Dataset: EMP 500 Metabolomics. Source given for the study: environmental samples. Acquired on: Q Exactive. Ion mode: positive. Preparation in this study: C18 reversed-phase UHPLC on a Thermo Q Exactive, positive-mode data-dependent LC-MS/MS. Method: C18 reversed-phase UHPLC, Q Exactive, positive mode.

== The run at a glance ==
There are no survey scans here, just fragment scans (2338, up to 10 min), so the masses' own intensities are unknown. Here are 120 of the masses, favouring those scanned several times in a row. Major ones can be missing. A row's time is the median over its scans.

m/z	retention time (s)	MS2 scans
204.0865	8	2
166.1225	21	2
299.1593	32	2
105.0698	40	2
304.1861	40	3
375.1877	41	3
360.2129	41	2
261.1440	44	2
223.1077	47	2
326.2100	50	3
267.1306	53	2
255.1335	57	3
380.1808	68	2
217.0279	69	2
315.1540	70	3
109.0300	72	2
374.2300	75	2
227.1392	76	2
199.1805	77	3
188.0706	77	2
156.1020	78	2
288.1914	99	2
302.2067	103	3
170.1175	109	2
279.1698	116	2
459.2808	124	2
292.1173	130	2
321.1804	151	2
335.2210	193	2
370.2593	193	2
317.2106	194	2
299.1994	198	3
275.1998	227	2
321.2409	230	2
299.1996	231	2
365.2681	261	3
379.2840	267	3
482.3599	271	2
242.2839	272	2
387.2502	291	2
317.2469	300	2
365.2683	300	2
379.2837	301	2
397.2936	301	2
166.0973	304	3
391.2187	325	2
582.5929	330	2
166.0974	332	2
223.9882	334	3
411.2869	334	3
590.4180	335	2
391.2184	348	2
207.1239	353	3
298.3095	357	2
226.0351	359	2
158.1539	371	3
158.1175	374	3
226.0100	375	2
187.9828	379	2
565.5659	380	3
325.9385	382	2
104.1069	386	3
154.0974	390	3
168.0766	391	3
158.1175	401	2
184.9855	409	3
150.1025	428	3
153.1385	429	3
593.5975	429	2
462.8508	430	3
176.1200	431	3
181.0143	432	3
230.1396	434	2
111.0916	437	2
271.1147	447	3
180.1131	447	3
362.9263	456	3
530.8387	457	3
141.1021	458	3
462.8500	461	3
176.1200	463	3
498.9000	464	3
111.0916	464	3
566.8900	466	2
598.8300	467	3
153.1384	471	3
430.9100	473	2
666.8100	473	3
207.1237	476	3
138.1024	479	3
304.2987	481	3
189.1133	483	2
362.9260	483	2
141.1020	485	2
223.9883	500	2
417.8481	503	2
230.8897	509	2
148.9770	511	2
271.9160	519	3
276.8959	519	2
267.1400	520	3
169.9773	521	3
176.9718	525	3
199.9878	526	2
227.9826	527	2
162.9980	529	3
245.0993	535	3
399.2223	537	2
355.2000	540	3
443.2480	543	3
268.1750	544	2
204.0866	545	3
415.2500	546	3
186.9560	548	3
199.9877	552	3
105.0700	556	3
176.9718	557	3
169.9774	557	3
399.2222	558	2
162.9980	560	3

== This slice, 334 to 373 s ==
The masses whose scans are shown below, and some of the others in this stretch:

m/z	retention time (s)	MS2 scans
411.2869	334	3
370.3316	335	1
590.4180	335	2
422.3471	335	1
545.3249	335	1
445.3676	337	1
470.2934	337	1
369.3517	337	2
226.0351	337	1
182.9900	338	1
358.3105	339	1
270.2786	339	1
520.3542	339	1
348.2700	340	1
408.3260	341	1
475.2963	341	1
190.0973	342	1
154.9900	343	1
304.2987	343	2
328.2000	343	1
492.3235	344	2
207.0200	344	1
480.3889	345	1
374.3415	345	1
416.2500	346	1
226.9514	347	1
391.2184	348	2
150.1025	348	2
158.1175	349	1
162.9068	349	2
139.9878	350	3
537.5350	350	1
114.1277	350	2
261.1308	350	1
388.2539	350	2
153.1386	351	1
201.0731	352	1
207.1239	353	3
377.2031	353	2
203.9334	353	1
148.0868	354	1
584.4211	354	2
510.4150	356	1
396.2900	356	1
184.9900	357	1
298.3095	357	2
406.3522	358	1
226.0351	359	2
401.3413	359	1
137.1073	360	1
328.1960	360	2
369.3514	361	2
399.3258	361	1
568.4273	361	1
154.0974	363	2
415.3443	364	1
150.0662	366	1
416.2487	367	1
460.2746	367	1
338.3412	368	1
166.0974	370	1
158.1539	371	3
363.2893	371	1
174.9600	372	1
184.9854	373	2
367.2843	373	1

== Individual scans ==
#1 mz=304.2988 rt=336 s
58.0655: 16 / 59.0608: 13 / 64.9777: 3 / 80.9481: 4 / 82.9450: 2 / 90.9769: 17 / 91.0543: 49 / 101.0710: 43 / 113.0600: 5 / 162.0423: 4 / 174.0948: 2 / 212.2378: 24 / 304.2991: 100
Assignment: [M]+ of C21H38N; probably Benzododecinium, CCCCCCCCCCCC[N+](C)(C)Cc1ccccc1 or a near isomer. Estimated probability 0.72. Class: Benzene and substituted derivatives.
Annotated peaks: 58.0655 C3H8N+ | 91.0543 C7H7+ | 212.2378 C14H30N+ (C7H8 lost) | 304.2991 C21H38N+ (precursor)

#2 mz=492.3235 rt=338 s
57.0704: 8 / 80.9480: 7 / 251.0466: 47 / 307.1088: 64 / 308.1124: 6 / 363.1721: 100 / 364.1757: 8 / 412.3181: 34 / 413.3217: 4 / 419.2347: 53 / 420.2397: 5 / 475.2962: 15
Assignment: [M+NH4]+ of C28H43O4P; best candidate, uncertain: bis(2,4-ditert-butylphenyl) hydrogen phosphate, CC(C)(C)c1ccc(OP(=O)(O)Oc2ccc(C(C)(C)C)cc2C(C)(C)C)c(C(C)(C)C)c1. Estimated probability 0.63.
Annotated peaks: 57.0704 C4H9+ | 251.0466 C12H12O4P+ | 307.1088 C16H20O4P+ | 363.1721 C20H28O4P+ | 419.2347 C24H36O4P+ (C4H11N lost) | 475.2962 C28H44O4P+ (NH3 lost)
Possible structures for C28H43O4P [M+NH4]+ (probability): bis(2,4-ditert-butylphenyl) hydrogen phosphate, CC(C)(C)c1ccc(OP(=O)(O)Oc2ccc(C(C)(C)C)cc2C(C)(C)C)c(C(C)(C)C)c1: 0.63 | bis(2,6-ditert-butylphenyl) hydrogen phosphate, CC(C)(C)c1cccc(C(C)(C)C)c1OP(=O)(O)Oc1c(C(C)(C)C)cccc1C(C)(C)C: 0.04 | bis(3,5-ditert-butylphenyl) hydrogen phosphate, CC(C)(C)c1cc(OP(=O)(O)Oc2cc(C(C)(C)C)cc(C(C)(C)C)c2)cc(C(C)(C)C)c1: 0.03 | something else: 0.30

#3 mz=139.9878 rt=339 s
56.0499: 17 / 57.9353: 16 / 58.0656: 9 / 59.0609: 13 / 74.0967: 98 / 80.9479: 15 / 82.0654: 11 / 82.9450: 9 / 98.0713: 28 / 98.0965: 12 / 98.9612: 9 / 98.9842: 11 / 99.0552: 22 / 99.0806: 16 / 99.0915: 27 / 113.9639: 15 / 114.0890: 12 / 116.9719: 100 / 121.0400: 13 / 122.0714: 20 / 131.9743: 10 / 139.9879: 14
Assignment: Likely nickel adduct ion: NiC4H6N2+. Estimated probability 0.60.

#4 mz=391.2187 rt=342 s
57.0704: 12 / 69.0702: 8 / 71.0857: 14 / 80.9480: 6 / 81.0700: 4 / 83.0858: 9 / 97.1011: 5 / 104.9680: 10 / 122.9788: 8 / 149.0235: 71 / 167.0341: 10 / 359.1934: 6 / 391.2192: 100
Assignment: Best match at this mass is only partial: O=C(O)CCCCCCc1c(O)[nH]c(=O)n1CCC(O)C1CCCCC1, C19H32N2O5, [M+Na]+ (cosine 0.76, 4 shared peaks). Formula: undetermined. Small ions: 97.1011 C7H13+, 83.0858 C6H11+, 81.0700 C6H9+, 71.0857 C5H11+, 69.0702 C5H9+, 57.0704 C4H9+.

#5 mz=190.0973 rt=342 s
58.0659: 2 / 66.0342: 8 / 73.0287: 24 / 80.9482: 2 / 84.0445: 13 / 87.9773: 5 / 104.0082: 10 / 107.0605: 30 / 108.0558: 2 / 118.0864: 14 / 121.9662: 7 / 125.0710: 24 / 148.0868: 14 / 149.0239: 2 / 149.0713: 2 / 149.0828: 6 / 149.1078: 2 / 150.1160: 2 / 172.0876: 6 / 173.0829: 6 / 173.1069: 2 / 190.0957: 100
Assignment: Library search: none. Formula: undetermined. Precursor loses H2O to 172.0876, C2H2O to 148.0868. Small ions: 148.0868 C8H10N3+, 107.0605 C6H7N2+, 84.0445 C4H6NO+, 66.0342 C4H4N+, 58.0659 C3H8N+.

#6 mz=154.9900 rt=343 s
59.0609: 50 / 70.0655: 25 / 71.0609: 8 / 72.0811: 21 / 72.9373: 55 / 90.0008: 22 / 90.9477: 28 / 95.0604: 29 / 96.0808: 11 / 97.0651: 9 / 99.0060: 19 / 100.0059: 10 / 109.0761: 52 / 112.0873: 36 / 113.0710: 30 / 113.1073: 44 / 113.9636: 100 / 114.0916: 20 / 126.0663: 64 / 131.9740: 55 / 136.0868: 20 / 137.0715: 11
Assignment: Likely iron adduct ion: FeC4H7N2O+. Estimated probability 0.93.

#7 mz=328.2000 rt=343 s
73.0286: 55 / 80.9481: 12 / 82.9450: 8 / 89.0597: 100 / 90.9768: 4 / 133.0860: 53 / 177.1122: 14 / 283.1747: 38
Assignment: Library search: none. Formula: undetermined. Small ions: 133.0860 C6H13O3+, 89.0597 C4H9O2+, 73.0286 C3H5O2+.

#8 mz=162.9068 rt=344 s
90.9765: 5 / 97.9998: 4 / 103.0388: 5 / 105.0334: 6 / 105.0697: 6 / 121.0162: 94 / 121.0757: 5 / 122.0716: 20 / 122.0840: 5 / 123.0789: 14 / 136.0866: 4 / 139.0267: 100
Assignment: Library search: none. Formula: undetermined.

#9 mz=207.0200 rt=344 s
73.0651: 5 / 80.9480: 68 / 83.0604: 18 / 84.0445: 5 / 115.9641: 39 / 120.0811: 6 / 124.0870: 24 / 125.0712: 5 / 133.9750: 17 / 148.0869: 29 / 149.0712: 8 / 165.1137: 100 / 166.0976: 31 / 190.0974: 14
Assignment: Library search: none. Formula: undetermined.

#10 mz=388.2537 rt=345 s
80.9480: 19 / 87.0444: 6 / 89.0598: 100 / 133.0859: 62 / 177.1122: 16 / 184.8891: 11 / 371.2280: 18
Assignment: Likely Octaethylene glycol, OCCOCCOCCOCCOCCOCCOCCOCCO (C16H34O9, [M+NH4]+). Estimated probability 0.77. Class: Organooxygen compounds.
Annotated peaks: 87.0444 C4H7O2+ | 89.0598 C4H9O2+ | 133.0859 C6H13O3+ | 177.1122 C8H17O4+ | 371.2280 C16H35O9+ (NH3 lost)
Possible structures for C16H34O9 [M+NH4]+ (probability): Octaethylene glycol, OCCOCCOCCOCCOCCOCCOCCOCCO: 0.77 | something else: 0.23

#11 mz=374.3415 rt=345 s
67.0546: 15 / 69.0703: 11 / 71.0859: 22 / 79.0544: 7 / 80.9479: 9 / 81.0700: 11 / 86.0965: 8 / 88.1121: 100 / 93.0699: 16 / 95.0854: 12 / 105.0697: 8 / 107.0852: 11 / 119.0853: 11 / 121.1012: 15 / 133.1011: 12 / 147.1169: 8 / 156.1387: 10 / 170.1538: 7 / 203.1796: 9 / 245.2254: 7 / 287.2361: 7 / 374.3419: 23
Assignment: Ion C25H44NO+, likely [M+H]+ of C25H43NO; structure open. Estimated probability 0.95. Class: Fatty Acyls.
Annotated peaks: 67.0546 C5H7+ | 69.0703 C5H9+ | 71.0859 C5H11+ | 79.0544 C6H7+ | 81.0700 C6H9+ | 86.0965 C5H12N+ | 88.1121 C5H14N+ | 93.0699 C7H9+ | 95.0854 C7H11+ | 105.0697 C8H9+ | 107.0852 C8H11+ | 119.0853 C9H11+ | 121.1012 C9H13+ | 133.1011 C10H13+ | 147.1169 C11H15+ | 156.1387 C9H18NO+ | 170.1538 C10H20NO+ | 203.1796 C15H23+ | 245.2254 C18H29+ | 287.2361 C20H31O+ (C5H13N lost) | 374.3419 C25H44NO+ (precursor)
Possible structures for C25H43NO [M+H]+ (probability): CCCCC=CCC=CCC=CCC=CCCCCC(=O)NCCCCC (in silico): 0.17 | something else: 0.83

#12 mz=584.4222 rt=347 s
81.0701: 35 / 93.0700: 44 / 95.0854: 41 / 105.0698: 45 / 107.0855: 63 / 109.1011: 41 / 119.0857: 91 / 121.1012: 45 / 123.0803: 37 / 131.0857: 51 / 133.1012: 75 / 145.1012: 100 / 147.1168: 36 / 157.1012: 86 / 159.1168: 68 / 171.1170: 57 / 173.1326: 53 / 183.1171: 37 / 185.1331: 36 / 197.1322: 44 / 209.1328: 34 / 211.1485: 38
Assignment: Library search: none. Tentative formulas, best first: C36H59NO3P+ 0.10. Small ions: 173.1326 C13H17+, 171.1170 C13H15+, 159.1168 C12H15+, 157.1012 C12H13+, 147.1168 C11H15+, 145.1012 C11H13+, 133.1012 C10H13+, 131.0857 C10H11+, 121.1012 C9H13+, 119.0857 C9H11+, 109.1011 C8H13+, 107.0855 C8H11+, 105.0698 C8H9+, 95.0854 C7H11+, 93.0700 C7H9+, 81.0701 C6H9+.

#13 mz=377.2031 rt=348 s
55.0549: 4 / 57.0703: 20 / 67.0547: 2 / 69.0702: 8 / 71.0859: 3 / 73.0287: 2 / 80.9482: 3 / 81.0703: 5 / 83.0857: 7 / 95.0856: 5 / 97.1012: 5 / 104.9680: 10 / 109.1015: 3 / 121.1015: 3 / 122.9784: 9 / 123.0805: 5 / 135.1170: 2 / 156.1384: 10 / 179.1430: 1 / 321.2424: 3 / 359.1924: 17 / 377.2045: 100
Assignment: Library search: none. Formula: undetermined. Precursor loses H2O to 359.1924. Small ions: 156.1384 C9H18NO+, 135.1170 C10H15+, 123.0805 C8H11O+, 121.1015 C9H13+, 109.1015 C8H13+, 97.1012 C7H13+, 95.0856 C7H11+, 83.0857 C6H11+, 81.0703 C6H9+, 73.0287 C3H5O2+, 71.0859 C5H11+, 69.0702 C5H9+, 67.0547 C5H7+, 57.0703 C4H9+, 55.0549 C4H7+.

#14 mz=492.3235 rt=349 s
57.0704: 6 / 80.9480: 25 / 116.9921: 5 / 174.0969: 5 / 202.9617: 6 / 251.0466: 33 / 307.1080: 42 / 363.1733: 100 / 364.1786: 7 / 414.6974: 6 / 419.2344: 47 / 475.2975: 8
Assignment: [M+NH4]+ of C28H43O4P; best candidate, uncertain: bis(2,4-ditert-butylphenyl) hydrogen phosphate, CC(C)(C)c1ccc(OP(=O)(O)Oc2ccc(C(C)(C)C)cc2C(C)(C)C)c(C(C)(C)C)c1. Estimated probability 0.63. Class: Organic phosphoric acids and derivatives.
Annotated peaks: 57.0704 C4H9+ | 251.0466 C12H12O4P+ | 307.1080 C16H20O4P+ | 363.1733 C20H28O4P+ | 419.2344 C24H36O4P+ (C4H11N lost) | 475.2975 C28H44O4P+ (NH3 lost)
Possible structures for C28H43O4P [M+NH4]+ (probability): bis(2,4-ditert-butylphenyl) hydrogen phosphate, CC(C)(C)c1ccc(OP(=O)(O)Oc2ccc(C(C)(C)C)cc2C(C)(C)C)c(C(C)(C)C)c1: 0.63 | bis(2,6-ditert-butylphenyl) hydrogen phosphate, CC(C)(C)c1cccc(C(C)(C)C)c1OP(=O)(O)Oc1c(C(C)(C)C)cccc1C(C)(C)C: 0.04 | bis(3,5-ditert-butylphenyl) hydrogen phosphate, CC(C)(C)c1cc(OP(=O)(O)Oc2cc(C(C)(C)C)cc(C(C)(C)C)c2)cc(C(C)(C)C)c1: 0.03 | something else: 0.30

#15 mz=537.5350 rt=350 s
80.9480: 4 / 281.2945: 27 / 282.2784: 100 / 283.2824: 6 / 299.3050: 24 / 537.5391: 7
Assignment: Tentatively N-[2-(hexadecanoylamino)ethyl]hexadecanamide, CCCCCCCCCCCCCCCC(=O)NCCNC(=O)CCCCCCCCCCCCCCC or a related isomer (C34H68N2O2, [M+H]+). Estimated probability 0.68. Class: Fatty Acyls.
Annotated peaks: 281.2945 C18H37N2+ | 282.2784 C18H36NO+ | 299.3050 C18H39N2O+ | 537.5391 C34H69N2O2+ (precursor)

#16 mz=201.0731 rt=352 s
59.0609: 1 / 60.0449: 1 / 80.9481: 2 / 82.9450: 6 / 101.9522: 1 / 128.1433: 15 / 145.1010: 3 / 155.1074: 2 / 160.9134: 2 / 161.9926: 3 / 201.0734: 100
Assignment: Likely inorganic or metal-containing ion. This scan alone may not settle the call. Estimated probability 0.78.

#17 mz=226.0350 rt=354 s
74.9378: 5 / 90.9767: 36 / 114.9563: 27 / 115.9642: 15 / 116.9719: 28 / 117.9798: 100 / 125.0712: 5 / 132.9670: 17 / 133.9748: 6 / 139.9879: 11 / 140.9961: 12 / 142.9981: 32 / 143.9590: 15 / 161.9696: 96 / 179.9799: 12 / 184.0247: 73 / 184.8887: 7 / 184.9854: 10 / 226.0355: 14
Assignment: Likely inorganic or metal-containing ion. This scan alone may not settle the call. Estimated probability 0.78.

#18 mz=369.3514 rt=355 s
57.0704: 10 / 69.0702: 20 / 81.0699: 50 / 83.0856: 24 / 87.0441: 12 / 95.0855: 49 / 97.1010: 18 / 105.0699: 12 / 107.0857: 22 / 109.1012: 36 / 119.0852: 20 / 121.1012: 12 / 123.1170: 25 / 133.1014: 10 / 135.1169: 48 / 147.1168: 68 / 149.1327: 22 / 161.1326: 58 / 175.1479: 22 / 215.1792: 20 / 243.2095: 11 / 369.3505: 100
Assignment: Composition C27H45+; not identified further. Estimated probability 1.00. Class: Steroids and steroid derivatives.
Annotated peaks: 57.0704 C4H9+ | 69.0702 C5H9+ | 81.0699 C6H9+ | 83.0856 C6H11+ | 95.0855 C7H11+ | 97.1010 C7H13+ | 105.0699 C8H9+ | 107.0857 C8H11+ | 109.1012 C8H13+ | 119.0852 C9H11+ | 121.1012 C9H13+ | 123.1170 C9H15+ | 133.1014 C10H13+ | 135.1169 C10H15+ | 147.1168 C11H15+ | 149.1327 C11H17+ | 161.1326 C12H17+ | 175.1479 C13H19+ | 215.1792 C16H23+ | 243.2095 C18H27+ | 369.3505 C27H45+ (precursor)

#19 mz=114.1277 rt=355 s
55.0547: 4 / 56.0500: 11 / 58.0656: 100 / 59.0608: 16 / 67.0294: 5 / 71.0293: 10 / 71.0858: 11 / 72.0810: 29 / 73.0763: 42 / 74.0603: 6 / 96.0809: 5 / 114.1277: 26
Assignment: Ion C7H16N+, likely [M+H]+ of C7H15N; structure open. Estimated probability 0.73.
Annotated peaks: 55.0547 C4H7+ (C3H9N lost) | 56.0500 C3H6N+ (C4H10 lost) | 58.0656 C3H8N+ (C4H8 lost) | 71.0858 C5H11+ (C2H5N lost) | 72.0810 C4H10N+ (C3H6 lost) | 114.1277 C7H16N+ (precursor)
Possible structures for C7H15N [M+H]+ (probability): N-ethenyl-3-methylbutan-1-amine, C=CNCCC(C)C: 0.06 | 1-(3-methylbutyl)aziridine, CC(C)CCN1CC1: 0.05 | something else: 0.89

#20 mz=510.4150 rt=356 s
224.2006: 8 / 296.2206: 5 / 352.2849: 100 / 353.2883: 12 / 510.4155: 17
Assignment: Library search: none. Tentative formulas, best first: C30H56NO5+ 0.86. Under C30H56NO5+: assigned product ions: 352.2849 C21H38NO3+, 296.2206 C17H30NO3+, 224.2006 C14H26NO+.

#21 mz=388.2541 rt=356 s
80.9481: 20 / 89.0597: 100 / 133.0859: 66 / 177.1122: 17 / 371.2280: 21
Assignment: Likely Octaethylene glycol, OCCOCCOCCOCCOCCOCCOCCOCCO (C16H34O9, [M+NH4]+). Estimated probability 0.77. Class: Organooxygen compounds.
Annotated peaks: 89.0597 C4H9O2+ | 133.0859 C6H13O3+ | 177.1122 C8H17O4+ | 371.2280 C16H35O9+ (NH3 lost)
Possible structures for C16H34O9 [M+NH4]+ (probability): Octaethylene glycol, OCCOCCOCCOCCOCCOCCOCCOCCO: 0.77 | something else: 0.23

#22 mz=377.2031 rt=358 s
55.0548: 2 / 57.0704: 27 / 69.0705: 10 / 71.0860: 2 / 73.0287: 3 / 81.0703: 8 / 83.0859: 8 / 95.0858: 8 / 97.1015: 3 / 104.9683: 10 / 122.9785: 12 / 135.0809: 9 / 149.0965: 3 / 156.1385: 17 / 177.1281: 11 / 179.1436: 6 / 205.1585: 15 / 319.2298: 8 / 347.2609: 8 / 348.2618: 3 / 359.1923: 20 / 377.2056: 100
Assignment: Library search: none. Tentative formulas, best first: C15H29N4O7+ 0.13. Precursor loses H2O to 359.1923. Small ions: 156.1385 C9H18NO+, 149.0965 C10H13O+, 135.0809 C9H11O+, 97.1015 C7H13+, 95.0858 C7H11+, 83.0859 C6H11+, 81.0703 C6H9+, 73.0287 C3H5O2+, 71.0860 C5H11+, 69.0705 C5H9+, 57.0704 C4H9+, 55.0548 C4H7+.

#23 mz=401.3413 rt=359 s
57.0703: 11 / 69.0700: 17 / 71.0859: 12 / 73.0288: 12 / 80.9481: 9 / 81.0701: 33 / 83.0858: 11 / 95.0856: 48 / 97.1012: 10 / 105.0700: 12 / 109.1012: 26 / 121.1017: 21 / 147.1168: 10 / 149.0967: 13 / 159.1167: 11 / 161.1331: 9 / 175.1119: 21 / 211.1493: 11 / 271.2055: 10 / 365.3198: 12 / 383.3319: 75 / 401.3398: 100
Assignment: Composition C27H45O2+; not identified further. Estimated probability 1.00.
Annotated peaks: 57.0703 C4H9+ | 69.0700 C5H9+ | 71.0859 C5H11+ | 73.0288 C3H5O2+ | 81.0701 C6H9+ | 83.0858 C6H11+ | 95.0856 C7H11+ | 97.1012 C7H13+ | 105.0700 C8H9+ | 109.1012 C8H13+ | 121.1017 C9H13+ | 147.1168 C11H15+ | 149.0967 C10H13O+ | 159.1167 C12H15+ | 161.1331 C12H17+ | 175.1119 C12H15O+ | 271.2055 C19H27O+ | 365.3198 C27H41+ (2 H2O lost) | 383.3319 C27H43O+ (H2O lost) | 401.3398 C27H45O2+ (precursor)

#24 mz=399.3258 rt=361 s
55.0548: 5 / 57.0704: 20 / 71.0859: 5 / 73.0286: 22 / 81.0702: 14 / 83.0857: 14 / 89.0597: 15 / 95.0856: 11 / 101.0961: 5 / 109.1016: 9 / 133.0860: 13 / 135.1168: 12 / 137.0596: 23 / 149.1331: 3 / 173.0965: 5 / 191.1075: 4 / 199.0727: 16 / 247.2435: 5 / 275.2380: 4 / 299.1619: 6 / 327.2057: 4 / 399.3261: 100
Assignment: Tentative composition C27H43O2+. Estimated probability 0.84.
Annotated peaks: 55.0548 C4H7+ | 57.0704 C4H9+ | 71.0859 C5H11+ | 73.0286 C3H5O2+ | 81.0702 C6H9+ | 83.0857 C6H11+ | 95.0856 C7H11+ | 101.0961 C6H13O+ | 109.1016 C8H13+ | 135.1168 C10H15+ | 137.0596 C8H9O2+ | 149.1331 C11H17+ | 173.0965 C12H13O+ | 191.1075 C12H15O2+ | 275.2380 C19H31O+ | 399.3261 C27H43O2+ (precursor)
Possible structures for C27H42O2 [M+H]+ (probability): CC(C)CCCC(C)C1CCC2C3CCC45OC4C(=O)C=CC5(C)C3CCC12C: 0.14 | CC(C)CCCC(C)C1CCC2C3CC=C4CC(=O)C(=O)CC4(C)C3CCC12C: 0.09 | 7-Oxo-cholestenone, CC(C)CCCC(C)C1CCC2C3C(=O)C=C4CC(=O)CCC4(C)C3CCC12C: 0.08 | CC(C)CCCC(C)C1CCC2C3CC=C4C(=O)C(=O)CCC4(C)C3CCC12C: 0.08 | CC(C)CCCC(C)C1CCC2C3CCC4=CC(=O)C(O)=CC4(C)C3CCC12C: 0.07 | something else: 0.54

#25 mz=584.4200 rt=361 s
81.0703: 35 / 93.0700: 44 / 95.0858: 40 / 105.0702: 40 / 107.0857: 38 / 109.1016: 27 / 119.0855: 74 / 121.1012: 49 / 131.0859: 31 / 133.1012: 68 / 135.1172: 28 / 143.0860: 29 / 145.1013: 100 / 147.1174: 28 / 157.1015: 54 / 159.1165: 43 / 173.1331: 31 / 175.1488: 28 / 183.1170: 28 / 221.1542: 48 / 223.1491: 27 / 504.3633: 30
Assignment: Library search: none. Tentative formulas, best first: C38H54N3O2+ 0.23. Small ions: 173.1331 C13H17+, 159.1165 C12H15+, 157.1015 C12H13+, 147.1174 C11H15+, 145.1013 C11H13+, 143.0860 C11H11+, 135.1172 C10H15+, 133.1012 C10H13+, 131.0859 C10H11+, 121.1012 C9H13+, 119.0855 C9H11+, 109.1016 C8H13+, 107.0857 C8H11+, 105.0702 C8H9+, 95.0858 C7H11+, 93.0700 C7H9+, 81.0703 C6H9+.

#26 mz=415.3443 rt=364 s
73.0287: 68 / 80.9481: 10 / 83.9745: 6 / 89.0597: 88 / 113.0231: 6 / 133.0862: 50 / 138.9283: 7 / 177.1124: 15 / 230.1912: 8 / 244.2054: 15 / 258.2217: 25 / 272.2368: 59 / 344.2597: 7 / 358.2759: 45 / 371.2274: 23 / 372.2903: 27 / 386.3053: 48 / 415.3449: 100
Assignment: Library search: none. Formula: undetermined. Small ions: 133.0862 C6H13O3+, 113.0231 C5H5O3+, 89.0597 C4H9O2+, 73.0287 C3H5O2+.

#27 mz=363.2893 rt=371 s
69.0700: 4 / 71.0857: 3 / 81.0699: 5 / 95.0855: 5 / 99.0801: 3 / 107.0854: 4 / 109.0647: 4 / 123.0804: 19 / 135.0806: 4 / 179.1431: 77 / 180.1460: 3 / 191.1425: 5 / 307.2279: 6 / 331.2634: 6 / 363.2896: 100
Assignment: Composition C23H39O3+; not identified further. Estimated probability 0.96. Class: Fatty Acyls.
Annotated peaks: 69.0700 C5H9+ | 71.0857 C5H11+ | 81.0699 C6H9+ | 95.0855 C7H11+ | 99.0801 C6H11O+ | 107.0854 C8H11+ | 109.0647 C7H9O+ | 123.0804 C8H11O+ | 135.0806 C9H11O+ | 179.1431 C12H19O+ | 191.1425 C13H19O+ | 307.2279 C19H31O3+ (C4H8 lost) | 331.2634 C22H35O2+ (CH4O lost) | 363.2896 C23H39O3+ (precursor)

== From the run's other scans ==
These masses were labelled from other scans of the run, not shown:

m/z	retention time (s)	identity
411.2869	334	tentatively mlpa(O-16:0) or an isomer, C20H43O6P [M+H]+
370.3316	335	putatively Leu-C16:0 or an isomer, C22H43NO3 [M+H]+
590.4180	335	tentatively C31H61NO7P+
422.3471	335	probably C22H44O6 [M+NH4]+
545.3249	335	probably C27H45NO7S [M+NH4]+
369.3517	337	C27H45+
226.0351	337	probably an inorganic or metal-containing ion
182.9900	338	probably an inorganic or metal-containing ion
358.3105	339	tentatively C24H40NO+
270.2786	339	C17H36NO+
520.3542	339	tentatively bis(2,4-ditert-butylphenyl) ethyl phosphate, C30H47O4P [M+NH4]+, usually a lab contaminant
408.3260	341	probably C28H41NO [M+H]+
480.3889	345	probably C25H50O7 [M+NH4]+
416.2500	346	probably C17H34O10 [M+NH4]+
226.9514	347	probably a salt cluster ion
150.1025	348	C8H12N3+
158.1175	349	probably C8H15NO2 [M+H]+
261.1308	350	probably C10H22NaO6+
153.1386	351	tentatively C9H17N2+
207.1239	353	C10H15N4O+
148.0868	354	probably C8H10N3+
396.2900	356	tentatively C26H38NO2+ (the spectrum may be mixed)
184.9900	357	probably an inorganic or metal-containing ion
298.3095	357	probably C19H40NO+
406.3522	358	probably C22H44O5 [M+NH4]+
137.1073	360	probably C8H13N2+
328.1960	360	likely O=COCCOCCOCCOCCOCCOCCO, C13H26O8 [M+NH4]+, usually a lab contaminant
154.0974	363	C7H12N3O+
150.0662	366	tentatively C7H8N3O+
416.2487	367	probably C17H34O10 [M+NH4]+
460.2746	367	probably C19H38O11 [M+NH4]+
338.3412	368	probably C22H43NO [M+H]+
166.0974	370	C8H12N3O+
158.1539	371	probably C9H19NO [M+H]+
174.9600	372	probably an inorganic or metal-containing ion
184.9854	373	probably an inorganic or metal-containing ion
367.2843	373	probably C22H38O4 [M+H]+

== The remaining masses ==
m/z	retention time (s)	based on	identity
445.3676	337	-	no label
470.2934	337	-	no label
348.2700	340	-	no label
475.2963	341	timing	probably [M+H]+ of the molecule that gives 492.3235 (C28H43O4P), usually a lab contaminant
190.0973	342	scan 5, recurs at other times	no label (perhaps background, or a peak's tail)
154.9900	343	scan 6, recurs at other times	probably an iron adduct ion (perhaps background, or a peak's tail)
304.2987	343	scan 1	likely Benzododecinium or an isomer, C21H38N [M]+, usually a lab contaminant
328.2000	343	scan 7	no label
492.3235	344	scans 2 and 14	tentatively bis(2,4-ditert-butylphenyl) hydrogen phosphate, C28H43O4P [M+NH4]+, usually a lab contaminant
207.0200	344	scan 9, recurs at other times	no label (perhaps background, or a peak's tail)
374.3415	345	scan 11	probably C25H43NO [M+H]+
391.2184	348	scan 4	no label
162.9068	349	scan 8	no label
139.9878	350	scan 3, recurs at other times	probably a nickel adduct ion (perhaps background, or a peak's tail)
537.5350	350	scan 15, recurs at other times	tentatively N-[2-(hexadecanoylamino)ethyl]hexadecanamide or an isomer, C34H68N2O2 [M+H]+, usually a lab contaminant (perhaps background, or a peak's tail)
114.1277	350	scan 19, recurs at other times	probably C7H15N [M+H]+ (perhaps background, or a peak's tail)
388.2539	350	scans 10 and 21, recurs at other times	likely Octaethylene glycol, C16H34O9 [M+NH4]+, usually a lab contaminant (perhaps background, or a peak's tail)
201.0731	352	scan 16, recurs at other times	probably an inorganic or metal-containing ion (perhaps background, or a peak's tail)
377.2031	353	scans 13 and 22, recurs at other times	no label (perhaps background, or a peak's tail)
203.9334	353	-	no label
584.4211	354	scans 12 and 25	no label
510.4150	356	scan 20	no label
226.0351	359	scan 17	probably an inorganic or metal-containing ion
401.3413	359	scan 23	C27H45O2+
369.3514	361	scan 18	C27H45+
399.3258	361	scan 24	tentatively C27H43O2+
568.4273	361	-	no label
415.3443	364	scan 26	no label
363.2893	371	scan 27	C23H39O3+

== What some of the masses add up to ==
- At 344 s, 2 masses probably come from one molecule, tentatively bis(2,4-ditert-butylphenyl) hydrogen phosphate (C28H43O4P), usually a lab contaminant: 492.3235 [M+NH4]+ and 475.2963 [M+H]+.